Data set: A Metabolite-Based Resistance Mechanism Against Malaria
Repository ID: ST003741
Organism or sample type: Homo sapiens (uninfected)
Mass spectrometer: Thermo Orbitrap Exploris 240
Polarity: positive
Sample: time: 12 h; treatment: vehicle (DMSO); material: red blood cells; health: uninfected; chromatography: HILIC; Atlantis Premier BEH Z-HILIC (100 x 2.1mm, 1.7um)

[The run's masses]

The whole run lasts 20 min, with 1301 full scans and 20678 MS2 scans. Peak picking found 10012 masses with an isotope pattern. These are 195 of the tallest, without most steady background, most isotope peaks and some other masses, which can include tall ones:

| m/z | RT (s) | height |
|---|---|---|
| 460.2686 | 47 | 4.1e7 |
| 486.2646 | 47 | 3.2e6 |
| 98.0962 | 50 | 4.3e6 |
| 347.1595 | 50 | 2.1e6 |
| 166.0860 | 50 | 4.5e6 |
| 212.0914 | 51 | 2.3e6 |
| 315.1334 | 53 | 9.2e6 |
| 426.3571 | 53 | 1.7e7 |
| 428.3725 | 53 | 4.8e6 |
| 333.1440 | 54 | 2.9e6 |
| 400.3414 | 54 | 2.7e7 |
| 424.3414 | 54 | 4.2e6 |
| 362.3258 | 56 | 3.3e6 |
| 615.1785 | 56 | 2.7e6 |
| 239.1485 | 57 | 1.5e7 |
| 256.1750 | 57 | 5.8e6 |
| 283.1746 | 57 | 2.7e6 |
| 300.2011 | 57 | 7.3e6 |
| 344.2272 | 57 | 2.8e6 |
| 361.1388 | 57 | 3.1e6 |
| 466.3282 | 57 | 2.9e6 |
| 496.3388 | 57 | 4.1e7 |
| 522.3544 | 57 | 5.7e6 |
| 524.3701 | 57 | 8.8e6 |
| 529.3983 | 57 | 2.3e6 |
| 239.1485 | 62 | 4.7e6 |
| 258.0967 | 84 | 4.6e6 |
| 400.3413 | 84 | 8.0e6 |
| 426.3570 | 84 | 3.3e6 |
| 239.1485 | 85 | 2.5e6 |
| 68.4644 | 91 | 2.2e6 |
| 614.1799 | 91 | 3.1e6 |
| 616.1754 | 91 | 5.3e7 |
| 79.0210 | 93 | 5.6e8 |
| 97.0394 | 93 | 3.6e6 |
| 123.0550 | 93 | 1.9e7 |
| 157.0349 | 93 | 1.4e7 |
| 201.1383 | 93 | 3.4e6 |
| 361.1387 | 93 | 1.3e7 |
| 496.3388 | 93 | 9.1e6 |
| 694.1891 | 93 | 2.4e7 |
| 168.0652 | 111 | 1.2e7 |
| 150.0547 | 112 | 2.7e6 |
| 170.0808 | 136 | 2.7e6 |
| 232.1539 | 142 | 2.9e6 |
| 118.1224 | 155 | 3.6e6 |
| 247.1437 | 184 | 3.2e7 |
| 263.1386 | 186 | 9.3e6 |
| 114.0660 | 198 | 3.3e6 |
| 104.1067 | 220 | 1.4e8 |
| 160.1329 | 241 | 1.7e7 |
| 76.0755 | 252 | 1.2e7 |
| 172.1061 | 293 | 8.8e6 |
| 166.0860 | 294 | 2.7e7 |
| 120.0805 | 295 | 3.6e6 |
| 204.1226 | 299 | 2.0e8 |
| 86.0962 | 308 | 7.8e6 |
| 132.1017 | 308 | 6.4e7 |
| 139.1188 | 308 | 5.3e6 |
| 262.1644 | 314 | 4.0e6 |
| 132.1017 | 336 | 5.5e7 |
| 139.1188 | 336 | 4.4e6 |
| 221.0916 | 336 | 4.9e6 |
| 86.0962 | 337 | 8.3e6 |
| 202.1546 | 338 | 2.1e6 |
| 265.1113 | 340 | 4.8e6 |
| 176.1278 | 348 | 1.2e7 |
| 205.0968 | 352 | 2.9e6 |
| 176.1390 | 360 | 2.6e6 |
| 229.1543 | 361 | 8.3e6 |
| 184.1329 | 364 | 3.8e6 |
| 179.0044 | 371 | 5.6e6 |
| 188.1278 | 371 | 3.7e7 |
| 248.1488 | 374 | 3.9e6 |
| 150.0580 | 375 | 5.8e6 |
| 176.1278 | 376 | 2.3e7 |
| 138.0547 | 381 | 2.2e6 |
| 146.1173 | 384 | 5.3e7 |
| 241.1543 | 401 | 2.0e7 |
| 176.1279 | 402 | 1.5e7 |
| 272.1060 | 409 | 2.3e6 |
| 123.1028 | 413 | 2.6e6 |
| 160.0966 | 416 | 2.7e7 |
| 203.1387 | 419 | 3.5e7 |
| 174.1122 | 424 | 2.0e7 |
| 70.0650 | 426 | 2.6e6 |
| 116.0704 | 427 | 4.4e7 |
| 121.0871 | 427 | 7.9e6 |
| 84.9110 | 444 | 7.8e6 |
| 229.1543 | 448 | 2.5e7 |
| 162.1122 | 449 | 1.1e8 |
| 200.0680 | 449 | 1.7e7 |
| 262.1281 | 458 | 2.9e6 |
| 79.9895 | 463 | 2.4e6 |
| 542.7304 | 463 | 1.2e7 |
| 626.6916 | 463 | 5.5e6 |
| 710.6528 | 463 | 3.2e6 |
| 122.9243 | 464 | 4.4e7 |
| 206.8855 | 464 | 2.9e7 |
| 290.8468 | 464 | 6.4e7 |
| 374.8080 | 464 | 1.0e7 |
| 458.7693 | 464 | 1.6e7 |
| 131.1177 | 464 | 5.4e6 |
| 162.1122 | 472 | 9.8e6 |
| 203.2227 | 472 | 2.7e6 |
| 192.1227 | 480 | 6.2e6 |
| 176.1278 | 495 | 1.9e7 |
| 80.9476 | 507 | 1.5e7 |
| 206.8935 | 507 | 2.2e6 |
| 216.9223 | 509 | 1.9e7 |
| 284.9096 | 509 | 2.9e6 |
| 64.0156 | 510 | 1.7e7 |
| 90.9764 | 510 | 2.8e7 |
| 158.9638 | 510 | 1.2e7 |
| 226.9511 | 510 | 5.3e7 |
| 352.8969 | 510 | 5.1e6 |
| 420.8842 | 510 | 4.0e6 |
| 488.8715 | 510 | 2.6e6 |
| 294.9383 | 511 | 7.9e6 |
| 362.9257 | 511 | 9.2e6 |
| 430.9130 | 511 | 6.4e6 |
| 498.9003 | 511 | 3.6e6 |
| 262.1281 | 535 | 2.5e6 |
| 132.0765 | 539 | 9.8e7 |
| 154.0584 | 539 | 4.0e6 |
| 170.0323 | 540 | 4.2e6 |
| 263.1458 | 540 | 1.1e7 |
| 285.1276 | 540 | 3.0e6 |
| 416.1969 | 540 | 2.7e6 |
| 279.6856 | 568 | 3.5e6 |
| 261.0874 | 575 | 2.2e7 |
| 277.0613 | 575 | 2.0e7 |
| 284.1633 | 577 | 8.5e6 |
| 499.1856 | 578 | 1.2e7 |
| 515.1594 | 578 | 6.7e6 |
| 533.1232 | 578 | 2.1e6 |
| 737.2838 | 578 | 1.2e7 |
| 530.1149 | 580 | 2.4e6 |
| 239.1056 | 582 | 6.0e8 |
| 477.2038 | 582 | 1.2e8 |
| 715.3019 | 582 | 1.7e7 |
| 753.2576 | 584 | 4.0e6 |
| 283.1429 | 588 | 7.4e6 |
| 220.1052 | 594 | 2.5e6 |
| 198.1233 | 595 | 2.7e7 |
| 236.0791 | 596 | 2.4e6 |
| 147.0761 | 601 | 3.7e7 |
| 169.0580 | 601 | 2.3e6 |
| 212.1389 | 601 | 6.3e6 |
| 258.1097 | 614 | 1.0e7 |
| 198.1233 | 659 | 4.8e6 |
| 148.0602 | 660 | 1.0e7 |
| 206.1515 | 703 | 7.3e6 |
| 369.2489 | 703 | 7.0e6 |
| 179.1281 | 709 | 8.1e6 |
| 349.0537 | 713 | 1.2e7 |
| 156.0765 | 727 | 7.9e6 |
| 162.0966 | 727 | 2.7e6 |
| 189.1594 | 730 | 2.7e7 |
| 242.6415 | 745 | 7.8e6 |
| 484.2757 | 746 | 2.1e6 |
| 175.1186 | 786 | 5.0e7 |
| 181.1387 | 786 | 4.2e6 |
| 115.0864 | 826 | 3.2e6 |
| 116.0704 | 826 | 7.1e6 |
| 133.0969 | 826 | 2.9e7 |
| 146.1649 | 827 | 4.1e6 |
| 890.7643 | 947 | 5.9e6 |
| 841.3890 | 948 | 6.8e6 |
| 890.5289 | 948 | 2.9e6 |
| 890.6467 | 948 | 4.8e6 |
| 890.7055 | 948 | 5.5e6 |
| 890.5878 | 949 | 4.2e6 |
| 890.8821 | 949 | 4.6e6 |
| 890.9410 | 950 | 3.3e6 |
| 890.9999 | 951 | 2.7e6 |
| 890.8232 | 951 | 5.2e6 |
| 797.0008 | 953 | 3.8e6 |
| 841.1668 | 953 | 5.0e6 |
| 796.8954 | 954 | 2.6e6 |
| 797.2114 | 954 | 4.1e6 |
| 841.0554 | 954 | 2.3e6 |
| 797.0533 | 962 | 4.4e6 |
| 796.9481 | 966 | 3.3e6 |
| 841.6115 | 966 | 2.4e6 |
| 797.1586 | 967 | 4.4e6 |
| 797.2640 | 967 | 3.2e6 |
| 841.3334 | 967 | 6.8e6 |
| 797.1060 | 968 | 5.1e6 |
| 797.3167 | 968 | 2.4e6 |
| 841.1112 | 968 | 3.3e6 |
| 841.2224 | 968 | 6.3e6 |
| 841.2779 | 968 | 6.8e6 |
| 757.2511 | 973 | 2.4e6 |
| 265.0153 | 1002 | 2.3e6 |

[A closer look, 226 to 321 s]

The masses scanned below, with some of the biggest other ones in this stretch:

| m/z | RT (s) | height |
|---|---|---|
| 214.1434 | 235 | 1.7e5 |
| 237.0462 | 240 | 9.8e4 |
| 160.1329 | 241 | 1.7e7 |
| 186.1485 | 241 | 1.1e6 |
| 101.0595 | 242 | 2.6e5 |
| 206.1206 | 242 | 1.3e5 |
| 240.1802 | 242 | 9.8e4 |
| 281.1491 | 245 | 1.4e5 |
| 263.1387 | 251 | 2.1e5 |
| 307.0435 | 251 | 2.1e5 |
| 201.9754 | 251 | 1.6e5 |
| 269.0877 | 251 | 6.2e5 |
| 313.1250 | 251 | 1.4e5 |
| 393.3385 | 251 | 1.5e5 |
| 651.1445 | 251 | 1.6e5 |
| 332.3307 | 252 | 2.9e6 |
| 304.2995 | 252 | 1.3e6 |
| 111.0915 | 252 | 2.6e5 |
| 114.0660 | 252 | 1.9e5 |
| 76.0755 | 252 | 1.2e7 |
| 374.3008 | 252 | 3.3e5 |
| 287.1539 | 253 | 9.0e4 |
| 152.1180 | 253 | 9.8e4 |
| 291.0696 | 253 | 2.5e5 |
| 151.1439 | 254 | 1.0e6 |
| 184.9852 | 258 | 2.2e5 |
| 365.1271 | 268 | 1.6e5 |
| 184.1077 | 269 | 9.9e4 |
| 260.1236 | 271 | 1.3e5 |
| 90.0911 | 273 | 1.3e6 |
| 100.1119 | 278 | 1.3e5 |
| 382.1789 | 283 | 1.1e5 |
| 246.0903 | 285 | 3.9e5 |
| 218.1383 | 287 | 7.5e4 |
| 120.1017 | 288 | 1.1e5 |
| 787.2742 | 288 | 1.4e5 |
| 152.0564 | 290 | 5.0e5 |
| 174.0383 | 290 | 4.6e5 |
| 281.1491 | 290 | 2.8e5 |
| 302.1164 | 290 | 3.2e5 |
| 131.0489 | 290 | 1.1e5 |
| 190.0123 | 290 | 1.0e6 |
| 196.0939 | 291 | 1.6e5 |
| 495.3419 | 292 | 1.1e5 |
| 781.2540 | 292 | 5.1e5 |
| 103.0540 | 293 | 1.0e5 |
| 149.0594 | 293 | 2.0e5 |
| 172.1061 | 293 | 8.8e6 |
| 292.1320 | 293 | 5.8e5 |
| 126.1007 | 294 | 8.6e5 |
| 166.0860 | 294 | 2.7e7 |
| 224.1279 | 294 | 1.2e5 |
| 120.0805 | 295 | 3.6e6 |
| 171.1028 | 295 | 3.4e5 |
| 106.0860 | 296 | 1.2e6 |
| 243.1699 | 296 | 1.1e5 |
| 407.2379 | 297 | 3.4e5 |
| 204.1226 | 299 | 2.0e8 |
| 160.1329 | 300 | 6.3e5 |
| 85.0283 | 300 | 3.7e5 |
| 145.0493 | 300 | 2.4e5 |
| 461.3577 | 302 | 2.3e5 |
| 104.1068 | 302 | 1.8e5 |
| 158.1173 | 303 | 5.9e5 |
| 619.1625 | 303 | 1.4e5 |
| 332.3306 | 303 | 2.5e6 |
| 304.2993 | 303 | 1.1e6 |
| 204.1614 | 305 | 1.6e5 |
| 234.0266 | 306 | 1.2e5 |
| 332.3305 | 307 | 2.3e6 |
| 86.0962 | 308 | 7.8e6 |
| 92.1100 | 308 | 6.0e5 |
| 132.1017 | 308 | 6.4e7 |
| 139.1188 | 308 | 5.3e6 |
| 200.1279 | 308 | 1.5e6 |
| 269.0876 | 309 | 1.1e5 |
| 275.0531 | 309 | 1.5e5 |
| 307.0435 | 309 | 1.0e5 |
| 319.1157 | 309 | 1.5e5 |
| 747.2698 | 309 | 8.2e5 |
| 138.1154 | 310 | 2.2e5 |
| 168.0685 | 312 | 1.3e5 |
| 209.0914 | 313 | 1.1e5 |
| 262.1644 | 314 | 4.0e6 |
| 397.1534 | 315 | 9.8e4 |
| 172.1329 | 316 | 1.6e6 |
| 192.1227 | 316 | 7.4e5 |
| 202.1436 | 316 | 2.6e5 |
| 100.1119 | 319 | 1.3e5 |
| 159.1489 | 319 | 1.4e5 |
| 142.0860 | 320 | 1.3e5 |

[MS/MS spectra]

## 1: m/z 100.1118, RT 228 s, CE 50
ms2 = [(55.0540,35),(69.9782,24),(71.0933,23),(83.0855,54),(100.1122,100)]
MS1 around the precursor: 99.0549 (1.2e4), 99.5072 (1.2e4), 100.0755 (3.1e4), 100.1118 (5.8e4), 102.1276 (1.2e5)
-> Composition C6H14N+; not identified further. May be an in-source fragment. Estimated probability 1.00.
Assigned peaks:
- m/z 55.0540 C4H7+
- m/z 83.0855 C6H11+
- m/z 100.1122 C6H14N+ (precursor)

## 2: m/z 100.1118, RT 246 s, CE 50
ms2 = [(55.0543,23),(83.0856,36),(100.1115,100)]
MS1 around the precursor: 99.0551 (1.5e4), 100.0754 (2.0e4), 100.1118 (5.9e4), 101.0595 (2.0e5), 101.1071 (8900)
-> Composition C6H14N+; not identified further. Estimated probability 1.00.
Assigned peaks:
- m/z 55.0543 C4H7+
- m/z 83.0856 C6H11+
- m/z 100.1115 C6H14N+ (precursor)

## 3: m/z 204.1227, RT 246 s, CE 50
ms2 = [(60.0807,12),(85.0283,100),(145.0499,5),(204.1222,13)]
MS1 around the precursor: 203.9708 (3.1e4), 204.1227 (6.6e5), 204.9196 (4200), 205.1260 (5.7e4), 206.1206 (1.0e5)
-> Composition C9H18NO4+; not identified further. Estimated probability 1.00.
Assigned peaks:
- m/z 60.0807 C3H10N+
- m/z 85.0283 C4H5O2+
- m/z 145.0499 C6H9O4+
- m/z 204.1222 C9H18NO4+ (precursor)

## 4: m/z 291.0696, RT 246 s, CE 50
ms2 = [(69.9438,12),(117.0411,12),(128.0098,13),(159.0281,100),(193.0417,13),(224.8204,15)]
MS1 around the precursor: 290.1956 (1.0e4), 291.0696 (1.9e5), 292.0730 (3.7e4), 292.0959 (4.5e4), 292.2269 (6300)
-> Composition C10H12N4NaO5+; not identified further. This ion alone may not settle the call. Estimated probability 0.97.
Assigned peaks:
- m/z 159.0281 C5H4N4NaO+

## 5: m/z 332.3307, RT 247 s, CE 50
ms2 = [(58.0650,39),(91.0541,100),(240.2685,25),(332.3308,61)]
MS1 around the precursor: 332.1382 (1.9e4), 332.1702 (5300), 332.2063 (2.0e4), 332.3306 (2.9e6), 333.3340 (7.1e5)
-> [M]+ of C23H42N: Benzyl-dimethyl-tetradecylammonium, CCCCCCCCCCCCCC[N+](C)(C)Cc1ccccc1, or an isomer much like it. Estimated probability 0.97.
Assigned peaks:
- m/z 58.0650 C3H8N+
- m/z 91.0541 C7H7+
- m/z 240.2685 C16H34N+
- m/z 332.3308 C23H42N+ (precursor)

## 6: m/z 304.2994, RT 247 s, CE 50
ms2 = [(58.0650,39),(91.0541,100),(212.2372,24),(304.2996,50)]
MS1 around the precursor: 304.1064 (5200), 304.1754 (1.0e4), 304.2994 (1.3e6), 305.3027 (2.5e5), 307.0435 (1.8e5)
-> [M]+ of C21H38N: Benzododecinium, CCCCCCCCCCCC[N+](C)(C)Cc1ccccc1, or an isomer much like it. Estimated probability 0.97. Class: Benzene and substituted derivatives.
Assigned peaks:
- m/z 58.0650 C3H8N+
- m/z 91.0541 C7H7+
- m/z 212.2372 C14H30N+
- m/z 304.2996 C21H38N+ (precursor)

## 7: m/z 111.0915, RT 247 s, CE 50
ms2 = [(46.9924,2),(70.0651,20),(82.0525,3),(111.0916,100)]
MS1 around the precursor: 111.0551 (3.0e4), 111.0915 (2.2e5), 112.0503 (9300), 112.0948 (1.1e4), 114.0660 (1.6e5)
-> Composition C6H11N2+; not identified further. Estimated probability 0.99.
Assigned peaks:
- m/z 70.0651 C4H8N+
- m/z 111.0916 C6H11N2+ (precursor)

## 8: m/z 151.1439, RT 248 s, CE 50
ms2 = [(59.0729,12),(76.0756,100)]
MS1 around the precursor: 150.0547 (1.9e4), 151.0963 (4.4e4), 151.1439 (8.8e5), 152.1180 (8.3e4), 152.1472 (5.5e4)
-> Composition C6H19N2O2+; not identified further. Estimated probability 1.00.
Assigned peaks:
- m/z 76.0756 C3H10NO+

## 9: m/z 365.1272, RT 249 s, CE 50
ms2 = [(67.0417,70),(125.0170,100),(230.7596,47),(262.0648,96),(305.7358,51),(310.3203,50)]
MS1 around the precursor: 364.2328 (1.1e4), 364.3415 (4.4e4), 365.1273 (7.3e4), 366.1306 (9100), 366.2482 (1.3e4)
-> Likely formula C16H20N4O4S ([M+H]+, ion C16H21N4O4S+). This scan alone may not settle the call. Estimated probability 0.82.
Chance of each structure for C16H20N4O4S [M+H]+:
- Hydroxytorasemide, CC(C)NC(=O)NS(=O)(=O)c1cnccc1Nc1cccc(CO)c1: 22%
- 4'-hydroxy torasemide, Cc1cc(Nc2ccncc2S(=O)(=O)NC(=O)NC(C)C)ccc1O: 15%
- something else: 63%
Assigned peaks:
- m/z 125.0170 C5H5N2S+
- m/z 262.0648 C12H12N3O2S+

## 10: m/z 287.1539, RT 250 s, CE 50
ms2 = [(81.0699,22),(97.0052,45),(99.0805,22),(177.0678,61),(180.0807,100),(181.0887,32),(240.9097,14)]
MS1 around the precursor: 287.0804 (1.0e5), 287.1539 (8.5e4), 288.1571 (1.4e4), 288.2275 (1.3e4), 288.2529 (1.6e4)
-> Fragments with one fitting formula: 99.0805 C6H11O+, 81.0699 C6H9+. Formula: undetermined. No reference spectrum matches. The spectrum may be mixed.

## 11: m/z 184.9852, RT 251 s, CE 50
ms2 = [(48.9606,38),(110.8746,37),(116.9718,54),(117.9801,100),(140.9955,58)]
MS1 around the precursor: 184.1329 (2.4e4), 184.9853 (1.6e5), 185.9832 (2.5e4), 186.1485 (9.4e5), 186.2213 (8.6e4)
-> Likely inorganic or metal-containing ion. Estimated probability 0.65.

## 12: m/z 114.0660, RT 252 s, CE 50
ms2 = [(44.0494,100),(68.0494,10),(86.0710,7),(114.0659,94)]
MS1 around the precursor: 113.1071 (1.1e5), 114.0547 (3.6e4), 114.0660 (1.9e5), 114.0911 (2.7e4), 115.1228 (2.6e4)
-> Likely Creatinine, CN1CC(=O)NC1=N (C4H7N3O, [M+H]+). Estimated probability 0.84.
Chance of each structure for C4H7N3O [M+H]+:
- Creatinine, CN1CC(=O)NC1=N: 84%
- something else: 16%
Assigned peaks:
- m/z 44.0494 C2H6N+
- m/z 86.0710 C3H8N3+
- m/z 114.0659 C4H8N3O+ (precursor)

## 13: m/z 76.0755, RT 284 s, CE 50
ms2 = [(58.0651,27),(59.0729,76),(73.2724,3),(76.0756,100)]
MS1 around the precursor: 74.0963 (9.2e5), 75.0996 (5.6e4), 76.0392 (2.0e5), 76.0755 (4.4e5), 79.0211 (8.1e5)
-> [M+H]+ of C3H9NO: Trimethylamine N-oxide, C[N+](C)(C)[O-]. Estimated probability 0.90. Class: Organonitrogen compounds.
Chance of each structure for C3H9NO [M+H]+:
- Trimethylamine N-oxide, C[N+](C)(C)[O-]: 90%
- something else: 10%
Assigned peaks:
- m/z 58.0651 C3H8N+
- m/z 76.0756 C3H10NO+ (precursor)

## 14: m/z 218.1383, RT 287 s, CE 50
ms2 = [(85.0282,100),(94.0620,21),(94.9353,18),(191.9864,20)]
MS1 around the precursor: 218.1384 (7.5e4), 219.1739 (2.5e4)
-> Composition C10H20NO4+; not identified further. Estimated probability 1.00.
Assigned peaks:
- m/z 85.0282 C4H5O2+

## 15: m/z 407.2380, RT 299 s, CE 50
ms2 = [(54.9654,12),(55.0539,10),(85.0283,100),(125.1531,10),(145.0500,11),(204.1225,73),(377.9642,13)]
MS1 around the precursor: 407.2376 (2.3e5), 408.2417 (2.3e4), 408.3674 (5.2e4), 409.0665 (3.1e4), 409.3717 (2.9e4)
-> Composition C18H35N2O8+; not identified further. Estimated probability 1.00.
Assigned peaks:
- m/z 55.0539 C4H7+
- m/z 85.0283 C4H5O2+
- m/z 145.0500 C6H9O4+
- m/z 204.1225 C9H18NO4+

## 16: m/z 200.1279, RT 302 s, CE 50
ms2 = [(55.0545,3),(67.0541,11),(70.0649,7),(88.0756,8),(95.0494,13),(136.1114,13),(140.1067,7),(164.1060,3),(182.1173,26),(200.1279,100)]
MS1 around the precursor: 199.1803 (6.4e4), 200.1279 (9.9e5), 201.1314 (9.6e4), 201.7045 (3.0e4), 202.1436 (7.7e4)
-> Likely formula C10H17NO3 ([M+H]+, ion C10H18NO3+). Estimated probability 0.96.
Assigned peaks:
- m/z 55.0545 C4H7+
- m/z 67.0541 C5H7+
- m/z 70.0649 C4H8N+
- m/z 88.0756 C4H10NO+
- m/z 95.0494 C6H7O+
- m/z 136.1114 C9H14N+
- m/z 140.1067 C8H14NO+
- m/z 164.1060 C10H14NO+
- m/z 182.1173 C10H16NO2+
- m/z 200.1279 C10H18NO3+ (precursor)

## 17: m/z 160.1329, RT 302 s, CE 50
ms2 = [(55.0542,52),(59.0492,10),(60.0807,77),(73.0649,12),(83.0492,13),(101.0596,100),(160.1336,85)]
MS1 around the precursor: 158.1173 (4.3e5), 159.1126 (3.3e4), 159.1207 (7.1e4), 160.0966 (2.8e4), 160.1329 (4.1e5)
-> Composition C8H18NO2+; not identified further. Estimated probability 1.00.
Assigned peaks:
- m/z 55.0542 C4H7+
- m/z 59.0492 C3H7O+
- m/z 60.0807 C3H10N+
- m/z 73.0649 C4H9O+
- m/z 83.0492 C5H7O+
- m/z 101.0596 C5H9O2+
- m/z 160.1336 C8H18NO2+ (precursor)

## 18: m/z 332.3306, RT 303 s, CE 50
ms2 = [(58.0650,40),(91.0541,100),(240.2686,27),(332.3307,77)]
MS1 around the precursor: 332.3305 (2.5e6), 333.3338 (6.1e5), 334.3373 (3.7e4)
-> [M]+ of C23H42N: Benzyl-dimethyl-tetradecylammonium, CCCCCCCCCCCCCC[N+](C)(C)Cc1ccccc1, or an isomer much like it. Estimated probability 0.97. Class: Benzene and substituted derivatives.
Assigned peaks:
- m/z 58.0650 C3H8N+
- m/z 91.0541 C7H7+
- m/z 240.2686 C16H34N+
- m/z 332.3307 C23H42N+ (precursor)

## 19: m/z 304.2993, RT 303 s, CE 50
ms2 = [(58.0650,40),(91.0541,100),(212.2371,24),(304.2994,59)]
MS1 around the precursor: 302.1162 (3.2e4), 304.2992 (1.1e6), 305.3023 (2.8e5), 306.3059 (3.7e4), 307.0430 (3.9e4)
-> Composition C21H38N+; not identified further. Estimated probability 1.00. Class: Benzene and substituted derivatives.
Assigned peaks:
- m/z 58.0650 C3H8N+
- m/z 91.0541 C7H7+
- m/z 212.2371 C14H30N+
- m/z 304.2994 C21H38N+ (precursor)

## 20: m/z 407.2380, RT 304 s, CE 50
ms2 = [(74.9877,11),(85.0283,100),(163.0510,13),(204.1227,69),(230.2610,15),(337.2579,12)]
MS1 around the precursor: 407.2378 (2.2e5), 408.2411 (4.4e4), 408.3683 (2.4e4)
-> Composition C18H35N2O8+; not identified further. This ion alone may not settle the call. Estimated probability 0.91.
Assigned peaks:
- m/z 85.0283 C4H5O2+
- m/z 163.0510 C8H7N2O2+
- m/z 204.1227 C9H18NO4+

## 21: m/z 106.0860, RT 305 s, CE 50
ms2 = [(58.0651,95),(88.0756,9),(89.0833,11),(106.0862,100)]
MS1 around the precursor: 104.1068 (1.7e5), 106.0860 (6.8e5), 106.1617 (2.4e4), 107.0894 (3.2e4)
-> Likely formula C4H11NO2 ([M+H]+, ion C4H12NO2+). Estimated probability 0.92.
Chance of each structure for C4H11NO2 [M+H]+:
- 2-hydroxy-N,N-dimethylethanamine oxide, C[N+](C)([O-])CCO: 49%
- something else: 51%
Assigned peaks:
- m/z 58.0651 C3H8N+
- m/z 88.0756 C4H10NO+
- m/z 106.0862 C4H12NO2+ (precursor)

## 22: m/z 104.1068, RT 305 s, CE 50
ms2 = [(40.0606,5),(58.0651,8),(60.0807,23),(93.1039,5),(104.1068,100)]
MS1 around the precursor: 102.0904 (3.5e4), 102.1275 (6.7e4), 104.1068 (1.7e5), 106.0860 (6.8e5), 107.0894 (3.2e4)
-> Composition C5H14NO+; not identified further. Estimated probability 1.00.
Assigned peaks:
- m/z 58.0651 C3H8N+
- m/z 60.0807 C3H10N+
- m/z 104.1068 C5H14NO+ (precursor)

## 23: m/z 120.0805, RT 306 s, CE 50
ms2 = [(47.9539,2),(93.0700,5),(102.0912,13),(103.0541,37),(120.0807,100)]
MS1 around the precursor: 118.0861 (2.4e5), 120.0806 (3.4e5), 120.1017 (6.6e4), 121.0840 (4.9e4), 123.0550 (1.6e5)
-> Composition C8H10N+; not identified further. May be an in-source fragment. Estimated probability 0.99.
Assigned peaks:
- m/z 93.0700 C7H9+
- m/z 103.0541 C8H7+
- m/z 120.0807 C8H10N+ (precursor)

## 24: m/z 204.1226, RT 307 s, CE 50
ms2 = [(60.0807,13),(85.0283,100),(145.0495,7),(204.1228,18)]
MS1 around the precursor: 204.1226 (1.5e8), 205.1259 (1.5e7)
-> Composition C9H18NO4+; not identified further. Estimated probability 1.00.
Assigned peaks:
- m/z 60.0807 C3H10N+
- m/z 85.0283 C4H5O2+
- m/z 145.0495 C6H9O4+
- m/z 204.1228 C9H18NO4+ (precursor)

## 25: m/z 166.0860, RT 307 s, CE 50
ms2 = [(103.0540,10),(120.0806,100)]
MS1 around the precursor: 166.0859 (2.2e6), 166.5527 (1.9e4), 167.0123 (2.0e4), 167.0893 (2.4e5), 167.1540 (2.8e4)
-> Neutral formula C9H11NO2 ([M+H]+); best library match Phenylalanine, SMILES c1ccccc1CC(N)C(=O)O.
Assigned peaks:
- m/z 103.0540 C8H7+
- m/z 120.0806 C8H10N+

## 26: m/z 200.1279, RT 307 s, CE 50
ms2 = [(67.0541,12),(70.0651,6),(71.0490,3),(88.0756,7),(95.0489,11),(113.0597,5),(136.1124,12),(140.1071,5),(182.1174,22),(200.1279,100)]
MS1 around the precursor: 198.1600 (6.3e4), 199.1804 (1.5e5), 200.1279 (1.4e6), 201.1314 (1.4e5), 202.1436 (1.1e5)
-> Likely formula C10H17NO3 ([M+H]+, ion C10H18NO3+). Estimated probability 0.98.
Assigned peaks:
- m/z 67.0541 C5H7+
- m/z 70.0651 C4H8N+
- m/z 71.0490 C4H7O+
- m/z 88.0756 C4H10NO+
- m/z 95.0489 C6H7O+
- m/z 113.0597 C6H9O2+
- m/z 136.1124 C9H14N+
- m/z 140.1071 C8H14NO+
- m/z 182.1174 C10H16NO2+
- m/z 200.1279 C10H18NO3+ (precursor)

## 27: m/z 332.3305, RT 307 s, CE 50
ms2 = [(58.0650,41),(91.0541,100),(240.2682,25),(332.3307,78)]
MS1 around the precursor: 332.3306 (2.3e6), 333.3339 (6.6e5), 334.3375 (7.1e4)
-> [M]+ of C23H42N: Benzyl-dimethyl-tetradecylammonium, CCCCCCCCCCCCCC[N+](C)(C)Cc1ccccc1, or an isomer much like it. Estimated probability 0.97. Class: Benzene and substituted derivatives.
Assigned peaks:
- m/z 58.0650 C3H8N+
- m/z 91.0541 C7H7+
- m/z 240.2682 C16H34N+
- m/z 332.3307 C23H42N+ (precursor)

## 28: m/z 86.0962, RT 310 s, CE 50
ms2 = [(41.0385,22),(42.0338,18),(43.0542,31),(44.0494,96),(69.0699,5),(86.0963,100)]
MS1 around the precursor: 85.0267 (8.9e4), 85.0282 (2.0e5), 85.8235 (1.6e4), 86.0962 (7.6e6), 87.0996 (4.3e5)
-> Composition C5H12N+; not identified further. May be an in-source fragment. Estimated probability 1.00.
Assigned peaks:
- m/z 41.0385 C3H5+
- m/z 42.0338 C2H4N+
- m/z 43.0542 C3H7+
- m/z 44.0494 C2H6N+
- m/z 69.0699 C5H9+
- m/z 86.0963 C5H12N+ (precursor)

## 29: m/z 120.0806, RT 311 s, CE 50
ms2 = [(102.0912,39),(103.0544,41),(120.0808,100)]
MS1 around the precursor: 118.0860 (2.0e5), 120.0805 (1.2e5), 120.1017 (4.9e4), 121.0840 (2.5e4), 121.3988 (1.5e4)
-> Comes out with scan 25, which has this ion among its fragments, so it may be a piece broken off in the ion source. From this scan alone: Composition C8H10N+; not identified further. May be an in-source fragment. Estimated probability 1.00.
Assigned peaks:
- m/z 103.0544 C8H7+
- m/z 120.0808 C8H10N+ (precursor)

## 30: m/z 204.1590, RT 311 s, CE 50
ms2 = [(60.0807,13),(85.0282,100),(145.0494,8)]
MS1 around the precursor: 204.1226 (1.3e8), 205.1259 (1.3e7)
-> Composition C10H22NO3+; not identified further. Estimated probability 0.99.
Assigned peaks:
- m/z 60.0807 C3H10N+
- m/z 85.0282 C4H5O2+

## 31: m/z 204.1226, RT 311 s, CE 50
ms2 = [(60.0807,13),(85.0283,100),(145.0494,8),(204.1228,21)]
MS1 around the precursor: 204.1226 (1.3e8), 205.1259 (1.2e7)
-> Composition C9H18NO4+; not identified further. Estimated probability 1.00.
Assigned peaks:
- m/z 60.0807 C3H10N+
- m/z 85.0283 C4H5O2+
- m/z 145.0494 C6H9O4+
- m/z 204.1228 C9H18NO4+ (precursor)

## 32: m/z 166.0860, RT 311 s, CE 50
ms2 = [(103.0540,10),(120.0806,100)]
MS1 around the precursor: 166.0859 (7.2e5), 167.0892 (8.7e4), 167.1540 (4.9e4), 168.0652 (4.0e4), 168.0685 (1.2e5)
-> [M+H]+ of C9H11NO2: Phenylalanine, NC(Cc1ccccc1)C(=O)O. Estimated probability 0.95. Class: Carboxylic acids and derivatives.
Chance of each structure for C9H11NO2 [M+H]+:
- Phenylalanine, NC(Cc1ccccc1)C(=O)O: 95%
- something else: 5%
Assigned peaks:
- m/z 103.0540 C8H7+
- m/z 120.0806 C8H10N+ phenylalanine immonium

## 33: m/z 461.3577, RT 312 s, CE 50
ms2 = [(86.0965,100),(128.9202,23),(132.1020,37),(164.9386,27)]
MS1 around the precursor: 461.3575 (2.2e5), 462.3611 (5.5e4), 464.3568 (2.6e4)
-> Composition C24H49N2O6+; not identified further. Estimated probability 0.93.
Assigned peaks:
- m/z 86.0965 C5H12N+
- m/z 132.1020 C6H14NO2+

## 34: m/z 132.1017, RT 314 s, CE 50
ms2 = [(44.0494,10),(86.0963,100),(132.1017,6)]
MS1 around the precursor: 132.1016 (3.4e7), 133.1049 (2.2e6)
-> Composition C6H14NO2+; not identified further. Estimated probability 1.00.
Assigned peaks:
- m/z 44.0494 C2H6N+
- m/z 86.0963 C5H12N+
- m/z 132.1017 C6H14NO2+ (precursor)

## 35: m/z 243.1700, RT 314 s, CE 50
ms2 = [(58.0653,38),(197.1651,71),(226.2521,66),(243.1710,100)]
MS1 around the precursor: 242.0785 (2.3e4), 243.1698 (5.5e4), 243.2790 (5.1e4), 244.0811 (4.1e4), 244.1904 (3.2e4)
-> Composition C12H23N2O3+; not identified further. Estimated probability 0.92. Class: Carboxylic acids and derivatives.
Assigned peaks:
- m/z 58.0653 C3H8N+
- m/z 197.1651 C11H21N2O+
- m/z 243.1710 C12H23N2O3+ (precursor)

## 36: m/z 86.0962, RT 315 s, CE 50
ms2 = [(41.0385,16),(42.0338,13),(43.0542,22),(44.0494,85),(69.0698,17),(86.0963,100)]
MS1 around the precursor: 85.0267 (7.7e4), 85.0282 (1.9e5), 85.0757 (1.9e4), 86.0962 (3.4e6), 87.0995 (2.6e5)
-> Elutes with scan 34, whose fragments include this mass, so it may be a piece broken off in the ion source. Going by this scan only: Composition C5H12N+; not identified further. May be an in-source fragment. Estimated probability 1.00.
Assigned peaks:
- m/z 41.0385 C3H5+
- m/z 42.0338 C2H4N+
- m/z 43.0542 C3H7+
- m/z 44.0494 C2H6N+
- m/z 69.0698 C5H9+
- m/z 86.0963 C5H12N+ (precursor)

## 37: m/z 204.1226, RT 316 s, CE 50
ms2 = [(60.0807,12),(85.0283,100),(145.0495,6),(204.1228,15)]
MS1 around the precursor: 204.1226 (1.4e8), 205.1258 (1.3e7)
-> C9H17NO4, seen as [M+H]+. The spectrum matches Acetylcarnitine, C(C(CC(=O)[O-])OC(C)=O)[N+](C)(C)C (MSI level 2).
Assigned peaks:
- m/z 60.0807 C3H10N+ protonated trimethylamine
- m/z 85.0283 C4H5O2+ acylcarnitine marker
- m/z 145.0495 C6H9O4+
- m/z 204.1228 C9H18NO4+ (precursor)

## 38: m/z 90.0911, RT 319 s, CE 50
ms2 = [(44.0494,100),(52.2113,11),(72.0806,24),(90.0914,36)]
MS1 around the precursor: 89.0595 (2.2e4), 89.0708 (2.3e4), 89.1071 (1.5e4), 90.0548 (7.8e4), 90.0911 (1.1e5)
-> Likely formula C4H11NO ([M+H]+, ion C4H12NO+). Estimated probability 0.99. Class: Organonitrogen compounds.
Chance of each structure for C4H11NO [M+H]+:
- Dimethylethanolamine, CN(C)CCO: 38%
- 2-(ethylamino)ethanol, CCNCCO: 12%
- 3-(methylamino)propan-1-ol, CNCCCO: 4%
- something else: 46%
Assigned peaks:
- m/z 44.0494 C2H6N+
- m/z 72.0806 C4H10N+
- m/z 90.0914 C4H12NO+ (precursor)

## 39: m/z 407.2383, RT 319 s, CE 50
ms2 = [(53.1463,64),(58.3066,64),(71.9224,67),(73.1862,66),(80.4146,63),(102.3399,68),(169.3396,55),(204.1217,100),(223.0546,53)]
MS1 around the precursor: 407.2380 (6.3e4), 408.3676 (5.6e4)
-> Appears at about the same time as scan 37, and together they fit one molecule, C9H17NO4, as [M+H]+ there and [2M+H]+ here. The ion is then C18H35N2O8+.

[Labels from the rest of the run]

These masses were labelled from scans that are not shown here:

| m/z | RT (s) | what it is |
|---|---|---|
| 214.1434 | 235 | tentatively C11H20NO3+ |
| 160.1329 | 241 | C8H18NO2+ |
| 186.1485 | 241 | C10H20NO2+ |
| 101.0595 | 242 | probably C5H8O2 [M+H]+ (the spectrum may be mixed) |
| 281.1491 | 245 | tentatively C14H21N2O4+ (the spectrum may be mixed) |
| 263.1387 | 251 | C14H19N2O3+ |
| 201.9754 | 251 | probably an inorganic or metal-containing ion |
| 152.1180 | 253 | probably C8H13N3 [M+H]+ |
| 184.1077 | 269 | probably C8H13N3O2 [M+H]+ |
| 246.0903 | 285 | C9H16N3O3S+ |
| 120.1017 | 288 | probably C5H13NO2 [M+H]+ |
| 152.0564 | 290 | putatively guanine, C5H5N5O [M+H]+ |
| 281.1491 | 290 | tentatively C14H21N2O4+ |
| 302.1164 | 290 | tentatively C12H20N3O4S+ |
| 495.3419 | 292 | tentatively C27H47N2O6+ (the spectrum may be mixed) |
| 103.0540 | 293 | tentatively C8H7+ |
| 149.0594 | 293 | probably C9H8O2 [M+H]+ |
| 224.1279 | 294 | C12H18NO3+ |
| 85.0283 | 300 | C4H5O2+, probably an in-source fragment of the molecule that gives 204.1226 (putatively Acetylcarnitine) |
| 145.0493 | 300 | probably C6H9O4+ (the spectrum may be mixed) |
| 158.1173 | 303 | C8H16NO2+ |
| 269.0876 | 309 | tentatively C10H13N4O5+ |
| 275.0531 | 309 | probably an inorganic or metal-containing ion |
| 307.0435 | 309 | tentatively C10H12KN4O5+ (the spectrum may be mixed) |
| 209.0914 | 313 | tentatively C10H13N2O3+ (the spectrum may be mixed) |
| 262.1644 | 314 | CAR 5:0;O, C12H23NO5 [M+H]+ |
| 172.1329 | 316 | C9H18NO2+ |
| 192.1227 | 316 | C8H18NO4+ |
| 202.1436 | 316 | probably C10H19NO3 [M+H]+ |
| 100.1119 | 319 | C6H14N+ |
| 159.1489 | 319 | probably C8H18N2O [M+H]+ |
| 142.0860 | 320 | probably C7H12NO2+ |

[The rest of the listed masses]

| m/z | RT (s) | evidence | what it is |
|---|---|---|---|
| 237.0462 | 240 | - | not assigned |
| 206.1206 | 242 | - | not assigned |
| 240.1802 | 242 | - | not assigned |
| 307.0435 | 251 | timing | probably [M+K]+ of the molecule that gives 291.0696 (C10H12N4O5) |
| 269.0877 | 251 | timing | probably [M+H]+ of the molecule that gives 291.0696 (C10H12N4O5) |
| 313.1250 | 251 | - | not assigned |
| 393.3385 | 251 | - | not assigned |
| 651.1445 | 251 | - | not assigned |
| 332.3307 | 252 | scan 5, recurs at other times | Benzyl-dimethyl-tetradecylammonium or an isomer, C23H42N [M]+, usually a lab contaminant (perhaps background, or a peak's tail) |
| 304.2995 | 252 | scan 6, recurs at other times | Benzododecinium or an isomer, C21H38N [M]+, usually a lab contaminant (perhaps background, or a peak's tail) |
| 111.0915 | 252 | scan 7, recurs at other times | C6H11N2+ (perhaps background, or a peak's tail) |
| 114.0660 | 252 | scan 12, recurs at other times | likely Creatinine, C4H7N3O [M+H]+ (perhaps background, or a peak's tail) |
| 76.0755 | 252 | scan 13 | Trimethylamine N-oxide, C3H9NO [M+H]+ |
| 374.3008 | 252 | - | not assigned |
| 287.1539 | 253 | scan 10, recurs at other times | not assigned (perhaps background, or a peak's tail) |
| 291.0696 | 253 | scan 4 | probably C10H12N4NaO5+, which with 269.0877 and 307.0435 fits [M+Na]+ of C10H12N4O5 |
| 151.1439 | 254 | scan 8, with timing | probably [2M+H]+ of the molecule that gives 76.0755 (Trimethylamine N-oxide) |
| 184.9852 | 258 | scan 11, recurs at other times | probably an inorganic or metal-containing ion (perhaps background, or a peak's tail) |
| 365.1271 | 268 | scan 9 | probably C16H20N4O4S [M+H]+ |
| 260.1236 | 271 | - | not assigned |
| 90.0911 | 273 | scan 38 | probably C4H11NO [M+H]+ |
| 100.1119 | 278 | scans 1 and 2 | C6H14N+ |
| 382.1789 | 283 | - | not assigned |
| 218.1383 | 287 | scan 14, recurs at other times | C10H20NO4+ (perhaps background, or a peak's tail) |
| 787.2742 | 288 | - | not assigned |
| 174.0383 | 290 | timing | probably [M+Na]+ of the molecule that gives 152.0564 (putatively guanine) |
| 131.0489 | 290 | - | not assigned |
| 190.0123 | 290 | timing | probably [M+K]+ of the molecule that gives 152.0564 (putatively guanine) |
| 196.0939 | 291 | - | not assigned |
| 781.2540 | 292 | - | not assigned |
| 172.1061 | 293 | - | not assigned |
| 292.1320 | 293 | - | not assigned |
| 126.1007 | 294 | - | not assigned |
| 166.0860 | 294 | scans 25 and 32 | putatively Phenylalanine, C9H11NO2 [M+H]+ |
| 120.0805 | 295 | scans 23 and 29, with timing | C8H10N+, probably an in-source fragment of the molecule that gives 166.0860 (putatively Phenylalanine) |
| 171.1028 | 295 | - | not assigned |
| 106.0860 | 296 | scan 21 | probably C4H11NO2 [M+H]+ |
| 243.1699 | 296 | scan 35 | C12H23N2O3+ |
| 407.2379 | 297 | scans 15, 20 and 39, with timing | probably [2M+H]+ of the molecule that gives 204.1226 (putatively Acetylcarnitine) |
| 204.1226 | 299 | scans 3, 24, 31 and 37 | putatively Acetylcarnitine, C9H17NO4 [M+H]+ |
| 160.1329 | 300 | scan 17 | C8H18NO2+ |
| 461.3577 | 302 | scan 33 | C24H49N2O6+ |
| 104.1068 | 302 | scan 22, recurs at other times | C5H14NO+ (perhaps background, or a peak's tail) |
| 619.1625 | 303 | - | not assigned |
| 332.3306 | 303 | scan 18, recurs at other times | Benzyl-dimethyl-tetradecylammonium or an isomer, C23H42N [M]+, usually a lab contaminant (perhaps background, or a peak's tail) |
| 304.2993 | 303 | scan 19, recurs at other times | C21H38N+ (perhaps background, or a peak's tail) |
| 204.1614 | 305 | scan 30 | C10H22NO3+ |
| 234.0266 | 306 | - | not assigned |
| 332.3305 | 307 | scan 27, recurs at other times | Benzyl-dimethyl-tetradecylammonium or an isomer, C23H42N [M]+, usually a lab contaminant (perhaps background, or a peak's tail) |
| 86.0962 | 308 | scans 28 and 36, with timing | C5H12N+, probably an in-source fragment of the molecule that gives 132.1017 (C6H14NO2+) |
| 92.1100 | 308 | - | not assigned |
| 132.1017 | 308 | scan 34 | C6H14NO2+ |
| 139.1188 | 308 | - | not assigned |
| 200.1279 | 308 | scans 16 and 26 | probably C10H17NO3 [M+H]+ |
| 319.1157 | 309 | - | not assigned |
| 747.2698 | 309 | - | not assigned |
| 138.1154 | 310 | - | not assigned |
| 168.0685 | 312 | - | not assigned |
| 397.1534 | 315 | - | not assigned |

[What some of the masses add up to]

- At 252 s, 2 masses probably come from one molecule, Trimethylamine N-oxide (C3H9NO): 76.0755 [M+H]+ and 151.1439 [2M+H]+.
- At 253 s, 3 masses probably come from one molecule, C10H12N4O5: 291.0696 [M+Na]+, 269.0877 [M+H]+ and 307.0435 [M+K]+.
- At 290 s, 3 masses probably come from one molecule, putatively guanine (C5H5N5O): 152.0564 [M+H]+, 174.0383 [M+Na]+ and 190.0123 [M+K]+.
- At 294 s, 2 masses probably come from one molecule, putatively Phenylalanine (C9H11NO2): 166.0860 [M+H]+ and 120.0805 fragment.
- At 299 s, 3 masses probably come from one molecule, putatively Acetylcarnitine (C9H17NO4): 204.1226 [M+H]+, 407.2379 [2M+H]+ and 85.0283 fragment.